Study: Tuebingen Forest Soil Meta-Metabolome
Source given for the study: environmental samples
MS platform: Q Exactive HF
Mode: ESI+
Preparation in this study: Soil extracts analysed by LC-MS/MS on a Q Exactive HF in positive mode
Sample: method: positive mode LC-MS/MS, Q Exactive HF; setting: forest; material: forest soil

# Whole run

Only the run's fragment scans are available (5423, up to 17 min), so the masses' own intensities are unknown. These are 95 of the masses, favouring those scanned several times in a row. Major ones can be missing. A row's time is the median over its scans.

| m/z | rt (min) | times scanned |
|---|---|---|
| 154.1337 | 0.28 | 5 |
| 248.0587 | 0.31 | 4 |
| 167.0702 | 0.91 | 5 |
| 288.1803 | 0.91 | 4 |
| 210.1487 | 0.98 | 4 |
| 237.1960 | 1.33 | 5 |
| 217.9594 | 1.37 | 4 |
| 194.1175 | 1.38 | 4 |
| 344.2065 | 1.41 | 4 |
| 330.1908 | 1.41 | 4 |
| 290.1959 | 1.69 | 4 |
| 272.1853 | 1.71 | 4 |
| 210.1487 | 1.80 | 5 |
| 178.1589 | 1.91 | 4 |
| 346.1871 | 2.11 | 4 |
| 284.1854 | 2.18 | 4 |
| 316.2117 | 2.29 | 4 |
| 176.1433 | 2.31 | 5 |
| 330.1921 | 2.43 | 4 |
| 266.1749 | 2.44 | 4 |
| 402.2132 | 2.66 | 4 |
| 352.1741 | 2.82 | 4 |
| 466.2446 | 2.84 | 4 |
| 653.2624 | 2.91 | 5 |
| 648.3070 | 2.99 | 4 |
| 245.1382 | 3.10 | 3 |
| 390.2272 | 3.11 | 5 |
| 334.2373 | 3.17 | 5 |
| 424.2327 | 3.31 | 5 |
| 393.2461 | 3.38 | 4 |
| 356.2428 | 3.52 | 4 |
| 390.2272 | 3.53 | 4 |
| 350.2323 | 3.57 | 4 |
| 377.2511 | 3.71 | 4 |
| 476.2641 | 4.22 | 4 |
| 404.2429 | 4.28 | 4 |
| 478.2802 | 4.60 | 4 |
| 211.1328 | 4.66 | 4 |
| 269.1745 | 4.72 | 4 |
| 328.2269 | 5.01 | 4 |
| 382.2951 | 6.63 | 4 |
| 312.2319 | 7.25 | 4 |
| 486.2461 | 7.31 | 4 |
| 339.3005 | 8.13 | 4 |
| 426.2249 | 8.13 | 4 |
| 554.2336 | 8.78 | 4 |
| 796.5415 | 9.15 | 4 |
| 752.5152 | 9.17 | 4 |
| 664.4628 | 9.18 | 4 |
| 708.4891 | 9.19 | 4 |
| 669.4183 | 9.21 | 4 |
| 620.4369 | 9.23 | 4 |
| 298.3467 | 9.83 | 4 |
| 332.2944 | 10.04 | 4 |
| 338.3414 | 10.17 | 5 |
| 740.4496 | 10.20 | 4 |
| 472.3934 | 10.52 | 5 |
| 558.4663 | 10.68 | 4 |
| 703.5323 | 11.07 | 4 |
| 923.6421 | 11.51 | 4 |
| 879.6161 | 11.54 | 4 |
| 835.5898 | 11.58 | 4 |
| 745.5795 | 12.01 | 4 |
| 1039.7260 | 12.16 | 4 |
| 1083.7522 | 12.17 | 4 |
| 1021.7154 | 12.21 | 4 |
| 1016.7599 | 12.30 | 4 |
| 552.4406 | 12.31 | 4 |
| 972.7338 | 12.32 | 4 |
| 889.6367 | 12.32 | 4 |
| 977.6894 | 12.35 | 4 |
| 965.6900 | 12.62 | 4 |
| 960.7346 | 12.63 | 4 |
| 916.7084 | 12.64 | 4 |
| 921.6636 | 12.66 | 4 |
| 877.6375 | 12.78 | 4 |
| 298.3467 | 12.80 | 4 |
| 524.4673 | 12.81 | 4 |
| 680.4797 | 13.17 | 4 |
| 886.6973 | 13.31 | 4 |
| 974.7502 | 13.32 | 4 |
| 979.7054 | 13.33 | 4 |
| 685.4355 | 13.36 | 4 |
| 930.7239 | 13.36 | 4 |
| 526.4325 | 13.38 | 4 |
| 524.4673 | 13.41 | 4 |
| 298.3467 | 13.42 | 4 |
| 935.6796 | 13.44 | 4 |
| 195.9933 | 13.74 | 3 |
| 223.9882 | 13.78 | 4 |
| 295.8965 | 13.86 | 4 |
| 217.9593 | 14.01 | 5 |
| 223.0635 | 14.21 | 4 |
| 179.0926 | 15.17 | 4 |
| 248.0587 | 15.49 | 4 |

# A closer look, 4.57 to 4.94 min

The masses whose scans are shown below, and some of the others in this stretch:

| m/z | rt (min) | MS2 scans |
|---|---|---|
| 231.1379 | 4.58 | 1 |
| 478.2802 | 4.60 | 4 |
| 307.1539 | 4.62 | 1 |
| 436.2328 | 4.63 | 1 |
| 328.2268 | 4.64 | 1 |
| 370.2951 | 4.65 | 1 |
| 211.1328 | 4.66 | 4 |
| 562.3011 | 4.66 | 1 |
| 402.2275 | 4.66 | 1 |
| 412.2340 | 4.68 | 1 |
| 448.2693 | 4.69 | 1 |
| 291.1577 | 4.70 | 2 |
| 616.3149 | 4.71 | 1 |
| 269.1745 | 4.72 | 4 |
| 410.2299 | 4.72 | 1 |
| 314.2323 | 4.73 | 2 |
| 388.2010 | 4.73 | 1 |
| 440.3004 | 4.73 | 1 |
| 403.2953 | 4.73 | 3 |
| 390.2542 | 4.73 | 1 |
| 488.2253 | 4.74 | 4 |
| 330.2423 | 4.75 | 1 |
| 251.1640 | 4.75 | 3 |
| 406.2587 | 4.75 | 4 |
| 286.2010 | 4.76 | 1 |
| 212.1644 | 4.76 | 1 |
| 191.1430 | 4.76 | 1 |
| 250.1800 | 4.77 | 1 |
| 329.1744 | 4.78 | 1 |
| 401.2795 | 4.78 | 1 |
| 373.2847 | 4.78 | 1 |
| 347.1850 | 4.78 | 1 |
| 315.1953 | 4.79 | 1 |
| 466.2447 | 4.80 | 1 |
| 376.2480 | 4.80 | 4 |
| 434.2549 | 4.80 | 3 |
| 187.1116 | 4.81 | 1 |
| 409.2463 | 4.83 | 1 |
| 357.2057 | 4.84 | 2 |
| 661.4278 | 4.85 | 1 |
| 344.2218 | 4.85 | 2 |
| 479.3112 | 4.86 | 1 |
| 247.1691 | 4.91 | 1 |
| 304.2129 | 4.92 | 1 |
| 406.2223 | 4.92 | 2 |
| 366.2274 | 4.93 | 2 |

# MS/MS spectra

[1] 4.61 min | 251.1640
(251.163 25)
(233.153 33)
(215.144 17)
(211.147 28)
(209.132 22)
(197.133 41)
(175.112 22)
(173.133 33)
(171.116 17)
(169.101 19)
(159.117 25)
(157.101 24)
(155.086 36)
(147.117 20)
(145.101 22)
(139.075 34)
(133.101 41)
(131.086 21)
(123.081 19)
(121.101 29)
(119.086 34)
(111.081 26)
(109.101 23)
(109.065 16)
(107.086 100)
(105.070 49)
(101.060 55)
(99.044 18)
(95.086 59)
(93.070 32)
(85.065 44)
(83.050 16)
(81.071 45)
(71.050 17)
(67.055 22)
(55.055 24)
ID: Ion formula C15H23O3+; adduct and structure open. Estimated probability 1.00.
Annotated peaks: 55.055: C4H7+ | 67.055: C5H7+ | 71.050: C4H7O+ | 81.071: C6H9+ | 83.050: C5H7O+ | 85.065: C5H9O+ | 93.070: C7H9+ | 95.086: C7H11+ | 99.044: C5H7O2+ | 101.060: C5H9O2+ | 105.070: C8H9+ | 107.086: C8H11+ | 109.065: C7H9O+ | 109.101: C8H13+ | 111.081: C7H11O+ | 119.086: C9H11+ | 123.081: C8H11O+ | 139.075: C8H11O2+ | 155.086: C12H11+ | 169.101: C13H13+ | 175.112: C12H15O+ (C3H8O2 lost) | 197.133: C15H17+ (3 H2O lost) | 215.144: C15H19O+ (2 H2O lost) | 233.153: C15H21O2+ (H2O lost) | 251.163: C15H23O3+ precursor

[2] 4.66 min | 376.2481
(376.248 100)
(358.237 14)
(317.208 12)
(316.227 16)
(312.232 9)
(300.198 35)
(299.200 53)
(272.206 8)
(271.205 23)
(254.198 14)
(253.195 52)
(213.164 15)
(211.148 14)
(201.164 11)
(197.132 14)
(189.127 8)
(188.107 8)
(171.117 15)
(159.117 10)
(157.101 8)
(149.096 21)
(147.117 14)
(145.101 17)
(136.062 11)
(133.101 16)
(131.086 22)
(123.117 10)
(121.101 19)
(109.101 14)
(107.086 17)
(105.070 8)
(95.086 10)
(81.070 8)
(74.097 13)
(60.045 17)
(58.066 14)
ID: Ion formula C22H34NO4+; adduct and structure open. Estimated probability 1.00.
Annotated peaks: 81.070: C6H9+ | 95.086: C7H11+ | 105.070: C8H9+ | 107.086: C8H11+ | 109.101: C8H13+ | 149.096: C10H13O+ | 188.107: C12H14NO+ | 189.127: C13H17O+ | 197.132: C15H17+ | 201.164: C15H21+ | 211.148: C16H19+ | 213.164: C16H21+ | 253.195: C19H25+ | 271.205: C19H27O+ | 299.200: C20H27O2+ (C2H7NO2 lost) | 312.232: C21H30NO+ (CH2O2 + H2O lost) | 316.227: C20H30NO2+ (C2H4O2 lost) | 358.237: C22H32NO3+ (H2O lost) | 376.248: C22H34NO4+ precursor

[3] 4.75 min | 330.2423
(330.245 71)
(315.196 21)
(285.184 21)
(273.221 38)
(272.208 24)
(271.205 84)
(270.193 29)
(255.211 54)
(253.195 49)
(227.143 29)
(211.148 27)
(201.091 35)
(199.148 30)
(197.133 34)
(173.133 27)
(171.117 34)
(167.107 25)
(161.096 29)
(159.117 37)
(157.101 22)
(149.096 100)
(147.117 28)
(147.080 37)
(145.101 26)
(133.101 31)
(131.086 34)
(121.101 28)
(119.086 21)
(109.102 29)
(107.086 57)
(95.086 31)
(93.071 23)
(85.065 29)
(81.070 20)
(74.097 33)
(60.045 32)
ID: Tentative composition C21H32NO2+. Estimated probability 0.65.
Annotated peaks: 60.045: C2H6NO+ | 74.097: C4H12N+ | 81.070: C6H9+ | 85.065: C5H9O+ | 93.071: C7H9+ | 95.086: C7H11+ | 107.086: C8H11+ | 109.102: C8H13+ | 119.086: C9H11+ | 147.080: C10H11O+ | 149.096: C10H13O+ | 161.096: C11H13O+ | 167.107: C10H15O2+ | 197.133: C15H17+ | 199.148: C15H19+ | 201.091: C13H13O2+ | 211.148: C16H19+ | 227.143: C16H19O+ | 253.195: C19H25+ (C2H7NO2 lost) | 255.211: C19H27+ (C2H5NO2 lost) | 271.205: C19H27O+ (C2H5NO lost) | 273.221: C19H29O+ (C2H3NO lost) | 330.245: C21H32NO2+ precursor

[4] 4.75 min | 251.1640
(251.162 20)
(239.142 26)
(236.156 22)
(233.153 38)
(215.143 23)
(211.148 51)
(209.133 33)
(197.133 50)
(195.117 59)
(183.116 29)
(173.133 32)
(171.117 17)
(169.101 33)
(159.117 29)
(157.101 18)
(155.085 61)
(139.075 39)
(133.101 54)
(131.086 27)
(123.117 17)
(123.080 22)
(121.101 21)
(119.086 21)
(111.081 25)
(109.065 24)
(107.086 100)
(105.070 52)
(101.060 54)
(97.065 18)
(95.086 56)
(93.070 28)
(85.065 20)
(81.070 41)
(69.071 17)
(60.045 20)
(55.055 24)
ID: Ion C15H23O3+, likely [M+H]+ of C15H22O3; structure open. Estimated probability 0.92.
Annotated peaks: 55.055: C4H7+ | 69.071: C5H9+ | 81.070: C6H9+ | 85.065: C5H9O+ | 93.070: C7H9+ | 95.086: C7H11+ | 97.065: C6H9O+ | 101.060: C5H9O2+ | 105.070: C8H9+ | 107.086: C8H11+ | 109.065: C7H9O+ | 111.081: C7H11O+ | 119.086: C9H11+ | 123.080: C8H11O+ | 139.075: C8H11O2+ | 155.085: C12H11+ | 169.101: C13H13+ | 183.116: C14H15+ | 197.133: C15H17+ (3 H2O lost) | 215.143: C15H19O+ (2 H2O lost) | 233.153: C15H21O2+ (H2O lost) | 251.162: C15H23O3+ precursor

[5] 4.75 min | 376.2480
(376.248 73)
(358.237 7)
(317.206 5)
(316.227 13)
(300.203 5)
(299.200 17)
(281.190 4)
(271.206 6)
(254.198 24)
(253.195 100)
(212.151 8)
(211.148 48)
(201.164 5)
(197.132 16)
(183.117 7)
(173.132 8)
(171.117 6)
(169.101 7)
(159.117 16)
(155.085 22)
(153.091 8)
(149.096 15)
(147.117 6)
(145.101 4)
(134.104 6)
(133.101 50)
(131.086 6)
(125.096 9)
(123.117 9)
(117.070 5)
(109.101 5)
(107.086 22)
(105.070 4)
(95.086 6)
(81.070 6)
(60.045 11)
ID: Ion formula C22H34NO4+; adduct and structure open. Estimated probability 1.00.
Annotated peaks: 81.070: C6H9+ | 95.086: C7H11+ | 105.070: C8H9+ | 107.086: C8H11+ | 109.101: C8H13+ | 117.070: C9H9+ | 125.096: C8H13O+ | 149.096: C10H13O+ | 153.091: C9H13O2+ | 155.085: C12H11+ | 169.101: C13H13+ | 183.117: C14H15+ | 197.132: C15H17+ | 201.164: C15H21+ | 211.148: C16H19+ | 253.195: C19H25+ | 271.206: C19H27O+ | 299.200: C20H27O2+ (C2H7NO2 lost) | 316.227: C20H30NO2+ (C2H4O2 lost) | 358.237: C22H32NO3+ (H2O lost) | 376.248: C22H34NO4+ precursor

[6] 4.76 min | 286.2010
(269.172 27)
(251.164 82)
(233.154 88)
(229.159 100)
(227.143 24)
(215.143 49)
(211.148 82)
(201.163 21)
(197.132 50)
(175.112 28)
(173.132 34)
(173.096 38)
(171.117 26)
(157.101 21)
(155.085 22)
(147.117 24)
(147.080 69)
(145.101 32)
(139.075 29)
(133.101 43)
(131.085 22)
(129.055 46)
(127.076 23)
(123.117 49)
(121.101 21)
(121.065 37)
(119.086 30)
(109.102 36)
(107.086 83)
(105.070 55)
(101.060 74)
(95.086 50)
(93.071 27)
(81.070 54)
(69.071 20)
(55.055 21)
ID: Tentative composition C15H28NO4+. Estimated probability 0.83.
Annotated peaks: 55.055: C4H7+ | 69.071: C5H9+ | 81.070: C6H9+ | 93.071: C7H9+ | 95.086: C7H11+ | 101.060: C5H9O2+ | 105.070: C8H9+ | 107.086: C8H11+ | 109.102: C8H13+ | 119.086: C9H11+ | 121.065: C8H9O+ | 127.076: C7H11O2+ | 129.055: C6H9O3+ | 139.075: C8H11O2+ | 147.080: C10H11O+ | 155.085: C12H11+ | 173.096: C12H13O+ | 175.112: C12H15O+ | 197.132: C15H17+ | 215.143: C15H19O+ | 233.154: C15H21O2+ (2 H2O + NH3 lost) | 251.164: C15H23O3+ (H2O + NH3 lost)

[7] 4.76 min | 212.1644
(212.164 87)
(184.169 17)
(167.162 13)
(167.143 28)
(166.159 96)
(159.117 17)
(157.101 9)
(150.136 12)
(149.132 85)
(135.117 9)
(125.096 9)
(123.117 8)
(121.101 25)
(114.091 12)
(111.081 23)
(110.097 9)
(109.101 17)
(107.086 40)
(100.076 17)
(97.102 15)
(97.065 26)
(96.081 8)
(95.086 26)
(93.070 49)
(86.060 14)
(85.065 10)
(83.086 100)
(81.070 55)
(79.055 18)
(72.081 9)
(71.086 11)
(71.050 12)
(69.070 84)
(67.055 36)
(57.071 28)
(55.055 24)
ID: Level 3: related to the [M+H-H2O]+ ion of Dodecanedioic acid, O=C(O)CCCCCCCCCCC(=O)O, with +HN -O (-0.9840 Da). (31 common, 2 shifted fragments) Ion formula C12H22NO2+. Suggests O replaced by NH (such as acid to amide). The formula is firmer than the structure.
Annotated peaks: 55.055: C4H7+ | 57.071: C4H9+ | 67.055: C5H7+ | 69.070: C5H9+ | 71.050: C4H7O+ | 71.086: C5H11+ | 79.055: C6H7+ | 81.070: C6H9+ | 83.086: C6H11+ | 85.065: C5H9O+ | 93.070: C7H9+ | 95.086: C7H11+ | 96.081: C6H10N+ | 97.065: C6H9O+ | 97.102: C7H13+ | 107.086: C8H11+ | 109.101: C8H13+ | 110.097: C7H12N+ | 111.081: C7H11O+ | 114.091: C6H12NO+ (C6H10O lost) | 125.096: C8H13O+ (C4H9NO lost) | 149.132: C11H17+ (CH5NO2 lost) | 166.159: C11H20N+ (CH2O2 lost) | 167.143: C11H19O+ (CH3NO lost) | 212.164: C12H22NO2+ precursor

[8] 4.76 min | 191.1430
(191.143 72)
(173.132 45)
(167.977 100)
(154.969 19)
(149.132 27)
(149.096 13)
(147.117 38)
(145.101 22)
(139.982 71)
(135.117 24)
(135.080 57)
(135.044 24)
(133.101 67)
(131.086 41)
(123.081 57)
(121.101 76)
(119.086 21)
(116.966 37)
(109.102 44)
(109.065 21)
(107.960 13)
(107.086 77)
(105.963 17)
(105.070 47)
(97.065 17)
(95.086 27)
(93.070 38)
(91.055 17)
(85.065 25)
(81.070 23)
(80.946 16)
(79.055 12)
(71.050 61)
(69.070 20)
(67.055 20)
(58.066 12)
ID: Ion formula C13H19O+; adduct and structure open. Estimated probability 0.99.
Annotated peaks: 67.055: C5H7+ | 69.070: C5H9+ | 71.050: C4H7O+ | 79.055: C6H7+ | 81.070: C6H9+ | 85.065: C5H9O+ | 91.055: C7H7+ | 93.070: C7H9+ (C6H10O lost) | 95.086: C7H11+ (C6H8O lost) | 97.065: C6H9O+ (C7H10 lost) | 105.070: C8H9+ (C5H10O lost) | 107.086: C8H11+ (C5H8O lost) | 109.065: C7H9O+ (C6H10 lost) | 109.102: C8H13+ (C5H6O lost) | 119.086: C9H11+ (C4H8O lost) | 123.081: C8H11O+ (C5H8 lost) | 135.080: C9H11O+ (C4H8 lost) | 149.096: C10H13O+ (C3H6 lost) | 149.132: C11H17+ (C2H2O lost) | 191.143: C13H19O+ precursor

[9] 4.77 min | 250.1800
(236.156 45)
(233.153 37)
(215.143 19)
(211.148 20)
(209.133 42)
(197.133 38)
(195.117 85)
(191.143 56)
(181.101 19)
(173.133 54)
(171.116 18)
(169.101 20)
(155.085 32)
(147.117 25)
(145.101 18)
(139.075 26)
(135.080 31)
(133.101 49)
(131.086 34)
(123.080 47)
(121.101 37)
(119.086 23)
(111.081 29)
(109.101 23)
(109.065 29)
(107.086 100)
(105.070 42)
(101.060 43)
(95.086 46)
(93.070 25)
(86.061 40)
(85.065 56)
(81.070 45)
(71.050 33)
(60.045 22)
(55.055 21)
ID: Tentative composition C15H24NO2+. Estimated probability 0.89.
Annotated peaks: 55.055: C4H7+ | 71.050: C4H7O+ | 81.070: C6H9+ | 85.065: C5H9O+ | 93.070: C7H9+ | 95.086: C7H11+ | 101.060: C5H9O2+ | 105.070: C8H9+ | 107.086: C8H11+ | 109.065: C7H9O+ | 109.101: C8H13+ | 111.081: C7H11O+ | 119.086: C9H11+ | 123.080: C8H11O+ | 135.080: C9H11O+ | 139.075: C8H11O2+ | 155.085: C12H11+ | 169.101: C13H13+ | 191.143: C13H19O+ (C2H5NO lost) | 197.133: C15H17+ (2 H2O + NH3 lost) | 215.143: C15H19O+ (H2O + NH3 lost) | 233.153: C15H21O2+ (NH3 lost)

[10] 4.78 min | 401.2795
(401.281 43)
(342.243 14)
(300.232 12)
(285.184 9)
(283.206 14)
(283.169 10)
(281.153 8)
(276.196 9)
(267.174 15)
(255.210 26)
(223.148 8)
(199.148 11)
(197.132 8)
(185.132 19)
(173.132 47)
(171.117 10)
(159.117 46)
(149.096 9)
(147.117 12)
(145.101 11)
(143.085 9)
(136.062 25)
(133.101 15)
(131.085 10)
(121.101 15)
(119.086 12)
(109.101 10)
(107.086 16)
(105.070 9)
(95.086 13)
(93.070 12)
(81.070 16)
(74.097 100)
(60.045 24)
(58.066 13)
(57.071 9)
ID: Tentative composition C24H37N2O3+. Another ion of the same compound would help confirm this. Estimated probability 0.82.
Annotated peaks: 57.071: C4H9+ | 58.066: C3H8N+ | 60.045: C2H6NO+ | 74.097: C4H12N+ | 81.070: C6H9+ | 93.070: C7H9+ | 95.086: C7H11+ | 105.070: C8H9+ | 107.086: C8H11+ | 109.101: C8H13+ | 119.086: C9H11+ | 143.085: C11H11+ | 149.096: C10H13O+ | 185.132: C14H17+ | 197.132: C15H17+ | 199.148: C15H19+ | 223.148: C17H19+ | 267.174: C19H23O+ | 276.196: C17H26NO2+ | 283.206: C20H27O+ | 300.232: C20H30NO+ | 342.243: C22H32NO2+ (C2H5NO lost) | 401.281: C24H37N2O3+ precursor

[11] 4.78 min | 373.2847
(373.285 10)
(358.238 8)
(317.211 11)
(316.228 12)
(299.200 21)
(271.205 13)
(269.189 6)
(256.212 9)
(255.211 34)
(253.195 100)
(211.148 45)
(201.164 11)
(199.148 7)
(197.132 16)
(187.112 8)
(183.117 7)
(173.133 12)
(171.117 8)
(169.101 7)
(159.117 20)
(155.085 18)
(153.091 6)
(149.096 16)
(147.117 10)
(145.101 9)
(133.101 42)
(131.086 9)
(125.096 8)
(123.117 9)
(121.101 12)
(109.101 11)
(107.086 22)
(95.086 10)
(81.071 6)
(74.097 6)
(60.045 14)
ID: Tentative composition C23H37N2O2+. Another ion of the same compound would help confirm this. Estimated probability 0.78.
Annotated peaks: 60.045: C2H6NO+ | 74.097: C4H12N+ | 81.071: C6H9+ | 95.086: C7H11+ | 107.086: C8H11+ | 109.101: C8H13+ | 125.096: C8H13O+ | 149.096: C10H13O+ | 153.091: C9H13O2+ | 155.085: C12H11+ | 169.101: C13H13+ | 183.117: C14H15+ | 187.112: C13H15O+ | 197.132: C15H17+ | 199.148: C15H19+ | 201.164: C15H21+ | 211.148: C16H19+ | 253.195: C19H25+ | 255.211: C19H27+ | 269.189: C19H25O+ | 271.205: C19H27O+ | 299.200: C20H27O2+ (C3H10N2 lost) | 316.228: C20H30NO2+ (C3H7N lost) | 373.285: C23H37N2O2+ precursor

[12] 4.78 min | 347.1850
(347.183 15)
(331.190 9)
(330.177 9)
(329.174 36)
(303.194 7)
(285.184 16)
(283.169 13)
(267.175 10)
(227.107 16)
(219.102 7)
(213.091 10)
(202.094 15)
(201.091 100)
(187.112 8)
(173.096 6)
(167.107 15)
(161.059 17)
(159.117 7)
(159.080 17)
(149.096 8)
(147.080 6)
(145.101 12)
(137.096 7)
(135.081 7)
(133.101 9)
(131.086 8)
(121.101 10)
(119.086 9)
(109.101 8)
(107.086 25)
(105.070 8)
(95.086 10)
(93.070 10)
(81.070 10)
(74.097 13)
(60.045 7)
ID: Ion C20H27O5+, likely [M+H]+ of C20H26O5; structure open. Estimated probability 0.89.
Annotated peaks: 81.070: C6H9+ | 93.070: C7H9+ | 95.086: C7H11+ | 105.070: C8H9+ | 107.086: C8H11+ | 109.101: C8H13+ | 119.086: C9H11+ | 135.081: C9H11O+ | 137.096: C9H13O+ | 147.080: C10H11O+ | 149.096: C10H13O+ | 159.080: C11H11O+ | 161.059: C10H9O2+ | 167.107: C10H15O2+ | 173.096: C12H13O+ | 187.112: C13H15O+ | 201.091: C13H13O2+ | 213.091: C14H13O2+ | 219.102: C13H15O3+ | 227.107: C15H15O2+ | 267.175: C19H23O+ (CH4O4 lost) | 283.169: C19H23O2+ (CH2O2 + H2O lost) | 347.183: C20H27O5+ precursor

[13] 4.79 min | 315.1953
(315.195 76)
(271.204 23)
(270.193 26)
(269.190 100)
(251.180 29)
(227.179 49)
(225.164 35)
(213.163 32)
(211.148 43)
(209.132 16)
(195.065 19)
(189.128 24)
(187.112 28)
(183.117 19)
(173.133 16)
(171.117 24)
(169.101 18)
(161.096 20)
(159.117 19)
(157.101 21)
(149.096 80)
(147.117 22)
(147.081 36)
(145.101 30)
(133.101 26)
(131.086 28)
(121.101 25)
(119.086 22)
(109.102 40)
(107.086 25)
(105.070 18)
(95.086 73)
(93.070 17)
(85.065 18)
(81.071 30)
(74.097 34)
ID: Ion formula C20H27O3+; adduct and structure open. Estimated probability 0.99.
Chance of each structure for C20H26O3 [M+H]+: CC(C)c1ccc2c(c1)C(=O)CC1C(C)(C(=O)O)CCCC21C: 0.06 | 12-Oxograndiflorenic acid, C=C1CC23CCC4C(C)(C(=O)O)CCCC4(C)C2=CC(=O)C1C3: 0.04 | something else: 0.90
Annotated peaks: 81.071: C6H9+ | 85.065: C5H9O+ | 93.070: C7H9+ | 95.086: C7H11+ | 105.070: C8H9+ | 107.086: C8H11+ | 109.102: C8H13+ | 119.086: C9H11+ | 147.081: C10H11O+ | 149.096: C10H13O+ | 161.096: C11H13O+ | 169.101: C13H13+ | 183.117: C14H15+ | 187.112: C13H15O+ | 189.128: C13H17O+ | 209.132: C16H17+ | 211.148: C16H19+ | 213.163: C16H21+ | 225.164: C17H21+ (C3H6O3 lost) | 227.179: C17H23+ (C3H4O3 lost) | 251.180: C19H23+ (CH2O2 + H2O lost) | 269.190: C19H25O+ (CH2O2 lost) | 315.195: C20H27O3+ precursor

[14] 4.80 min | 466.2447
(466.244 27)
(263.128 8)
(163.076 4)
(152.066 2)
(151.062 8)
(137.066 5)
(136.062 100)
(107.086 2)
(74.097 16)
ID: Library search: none. Ranked ion formulas (unconfirmed): C25H32N5O4+, score 0.26. Small ions: 151.062 C6H7N4O+.

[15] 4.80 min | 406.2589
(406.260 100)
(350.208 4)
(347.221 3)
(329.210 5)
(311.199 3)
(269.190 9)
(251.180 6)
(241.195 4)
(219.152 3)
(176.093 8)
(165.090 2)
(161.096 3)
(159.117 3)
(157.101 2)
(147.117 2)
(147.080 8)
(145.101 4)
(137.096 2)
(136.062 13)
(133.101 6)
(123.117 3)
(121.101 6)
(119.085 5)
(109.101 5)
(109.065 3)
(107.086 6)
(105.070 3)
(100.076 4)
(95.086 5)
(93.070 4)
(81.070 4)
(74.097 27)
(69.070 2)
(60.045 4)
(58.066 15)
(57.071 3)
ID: Ion formula C23H36NO5+; adduct and structure open. Estimated probability 0.97.
Annotated peaks: 57.071: C4H9+ | 69.070: C5H9+ | 81.070: C6H9+ | 93.070: C7H9+ | 95.086: C7H11+ | 105.070: C8H9+ | 107.086: C8H11+ | 109.065: C7H9O+ | 109.101: C8H13+ | 119.085: C9H11+ | 137.096: C9H13O+ | 147.080: C10H11O+ | 161.096: C11H13O+ | 165.090: C10H13O2+ | 241.195: C18H25+ | 269.190: C19H25O+ | 406.260: C23H36NO5+ precursor

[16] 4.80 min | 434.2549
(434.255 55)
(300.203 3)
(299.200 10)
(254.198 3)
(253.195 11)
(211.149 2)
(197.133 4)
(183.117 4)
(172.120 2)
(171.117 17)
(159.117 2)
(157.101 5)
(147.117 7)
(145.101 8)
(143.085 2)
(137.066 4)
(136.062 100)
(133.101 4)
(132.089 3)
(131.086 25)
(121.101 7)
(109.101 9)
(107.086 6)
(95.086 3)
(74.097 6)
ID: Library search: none. No formula scored well. Small ions: 109.101 C8H13+, 107.086 C8H11+.

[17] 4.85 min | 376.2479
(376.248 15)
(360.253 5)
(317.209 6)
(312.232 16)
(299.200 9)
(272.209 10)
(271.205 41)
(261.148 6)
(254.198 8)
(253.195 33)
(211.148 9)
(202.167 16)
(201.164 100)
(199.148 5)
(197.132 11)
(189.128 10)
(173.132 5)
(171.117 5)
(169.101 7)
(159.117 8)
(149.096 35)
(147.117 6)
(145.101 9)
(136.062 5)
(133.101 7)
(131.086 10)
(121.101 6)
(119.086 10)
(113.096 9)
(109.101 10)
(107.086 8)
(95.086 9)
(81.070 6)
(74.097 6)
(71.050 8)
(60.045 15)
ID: Ion formula C22H34NO4+; adduct and structure open. Estimated probability 0.99. Likely class: Prenol lipids.
Annotated peaks: 60.045: C2H6NO+ | 71.050: C4H7O+ | 74.097: C4H12N+ | 81.070: C6H9+ | 95.086: C7H11+ | 107.086: C8H11+ | 109.101: C8H13+ | 113.096: C7H13O+ | 119.086: C9H11+ | 149.096: C10H13O+ | 169.101: C13H13+ | 189.128: C13H17O+ | 197.132: C15H17+ | 199.148: C15H19+ | 201.164: C15H21+ | 211.148: C16H19+ | 253.195: C19H25+ | 261.148: C16H21O3+ | 271.205: C19H27O+ | 312.232: C21H30NO+ (CH2O2 + H2O lost) | 376.248: C22H34NO4+ precursor

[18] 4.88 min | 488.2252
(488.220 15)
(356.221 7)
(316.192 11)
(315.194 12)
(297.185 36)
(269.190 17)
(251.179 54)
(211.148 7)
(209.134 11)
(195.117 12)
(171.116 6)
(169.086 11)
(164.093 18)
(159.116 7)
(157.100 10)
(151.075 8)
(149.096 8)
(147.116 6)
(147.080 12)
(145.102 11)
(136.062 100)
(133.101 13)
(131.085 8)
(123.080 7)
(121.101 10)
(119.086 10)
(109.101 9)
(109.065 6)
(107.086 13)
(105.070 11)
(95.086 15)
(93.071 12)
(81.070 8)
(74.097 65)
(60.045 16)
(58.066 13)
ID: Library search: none. No formula scored well. Small ions: 164.093 C7H10N5+, 123.080 C8H11O+, 119.086 C9H11+, 109.101 C8H13+, 109.065 C7H9O+, 107.086 C8H11+, 105.070 C8H9+, 95.086 C7H11+, 81.070 C6H9+.

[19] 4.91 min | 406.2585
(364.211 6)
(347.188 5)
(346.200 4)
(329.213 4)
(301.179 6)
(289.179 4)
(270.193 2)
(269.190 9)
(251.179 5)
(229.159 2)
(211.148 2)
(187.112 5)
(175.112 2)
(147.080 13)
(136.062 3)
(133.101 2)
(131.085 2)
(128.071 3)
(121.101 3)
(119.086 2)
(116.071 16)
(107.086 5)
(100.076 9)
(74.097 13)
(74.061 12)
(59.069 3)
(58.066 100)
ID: Ion formula C23H36NO5+; adduct and structure open. Estimated probability 0.97.
Annotated peaks: 107.086: C8H11+ | 147.080: C10H11O+ | 187.112: C13H15O+ | 269.190: C19H25O+ | 289.179: C18H25O3+ | 301.179: C19H25O3+

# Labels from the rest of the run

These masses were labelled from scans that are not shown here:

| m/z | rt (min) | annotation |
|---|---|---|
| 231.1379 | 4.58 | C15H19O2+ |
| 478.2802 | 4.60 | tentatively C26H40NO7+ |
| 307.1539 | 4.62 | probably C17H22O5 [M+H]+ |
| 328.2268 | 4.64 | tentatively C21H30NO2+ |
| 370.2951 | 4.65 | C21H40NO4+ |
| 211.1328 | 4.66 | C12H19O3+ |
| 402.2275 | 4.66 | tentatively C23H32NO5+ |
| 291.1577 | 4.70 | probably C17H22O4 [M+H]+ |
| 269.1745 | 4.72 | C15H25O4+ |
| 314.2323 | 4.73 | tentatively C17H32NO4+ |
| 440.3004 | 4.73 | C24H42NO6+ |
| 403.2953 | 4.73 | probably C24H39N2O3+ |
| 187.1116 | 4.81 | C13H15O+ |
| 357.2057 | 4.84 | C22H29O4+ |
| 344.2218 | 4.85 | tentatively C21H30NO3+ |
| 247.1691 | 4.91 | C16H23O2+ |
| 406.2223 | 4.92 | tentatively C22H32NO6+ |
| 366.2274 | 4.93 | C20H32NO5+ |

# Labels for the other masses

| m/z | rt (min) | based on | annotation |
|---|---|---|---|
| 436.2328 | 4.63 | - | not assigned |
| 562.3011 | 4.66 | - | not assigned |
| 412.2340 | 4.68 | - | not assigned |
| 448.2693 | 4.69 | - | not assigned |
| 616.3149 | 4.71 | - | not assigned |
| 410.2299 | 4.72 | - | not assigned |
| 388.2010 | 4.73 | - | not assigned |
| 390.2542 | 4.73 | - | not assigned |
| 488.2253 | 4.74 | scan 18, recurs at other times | not assigned (perhaps background, or a peak's tail) |
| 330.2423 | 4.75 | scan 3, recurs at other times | tentatively C21H32NO2+ (perhaps background, or a peak's tail) |
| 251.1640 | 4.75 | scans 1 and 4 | probably C15H22O3 [M+H]+ |
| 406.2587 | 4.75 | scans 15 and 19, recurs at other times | C23H36NO5+ (perhaps background, or a peak's tail) |
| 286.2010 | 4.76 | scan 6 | tentatively C15H28NO4+ |
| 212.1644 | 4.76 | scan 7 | C12H22NO2+ |
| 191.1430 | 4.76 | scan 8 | C13H19O+ |
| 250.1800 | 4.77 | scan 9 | tentatively C15H24NO2+ |
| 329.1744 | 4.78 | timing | probably [M+H-H2O]+ of the molecule that gives 347.1850 (C20H26O5) |
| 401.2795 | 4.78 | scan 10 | tentatively C24H37N2O3+ |
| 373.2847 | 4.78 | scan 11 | tentatively C23H37N2O2+ |
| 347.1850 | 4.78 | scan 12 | probably C20H26O5 [M+H]+ |
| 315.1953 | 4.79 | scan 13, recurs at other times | C20H27O3+ (perhaps background, or a peak's tail) |
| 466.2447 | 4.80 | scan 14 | not assigned |
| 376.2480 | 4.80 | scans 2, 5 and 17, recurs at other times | C22H34NO4+ (perhaps background, or a peak's tail) |
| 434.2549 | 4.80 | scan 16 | not assigned |
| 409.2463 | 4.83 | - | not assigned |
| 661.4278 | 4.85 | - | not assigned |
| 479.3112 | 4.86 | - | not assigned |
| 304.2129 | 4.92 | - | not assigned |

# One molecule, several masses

- At 4.78 min, 2 masses probably come from one molecule, C20H26O5: 347.1850 [M+H]+ and 329.1744 [M+H-H2O]+.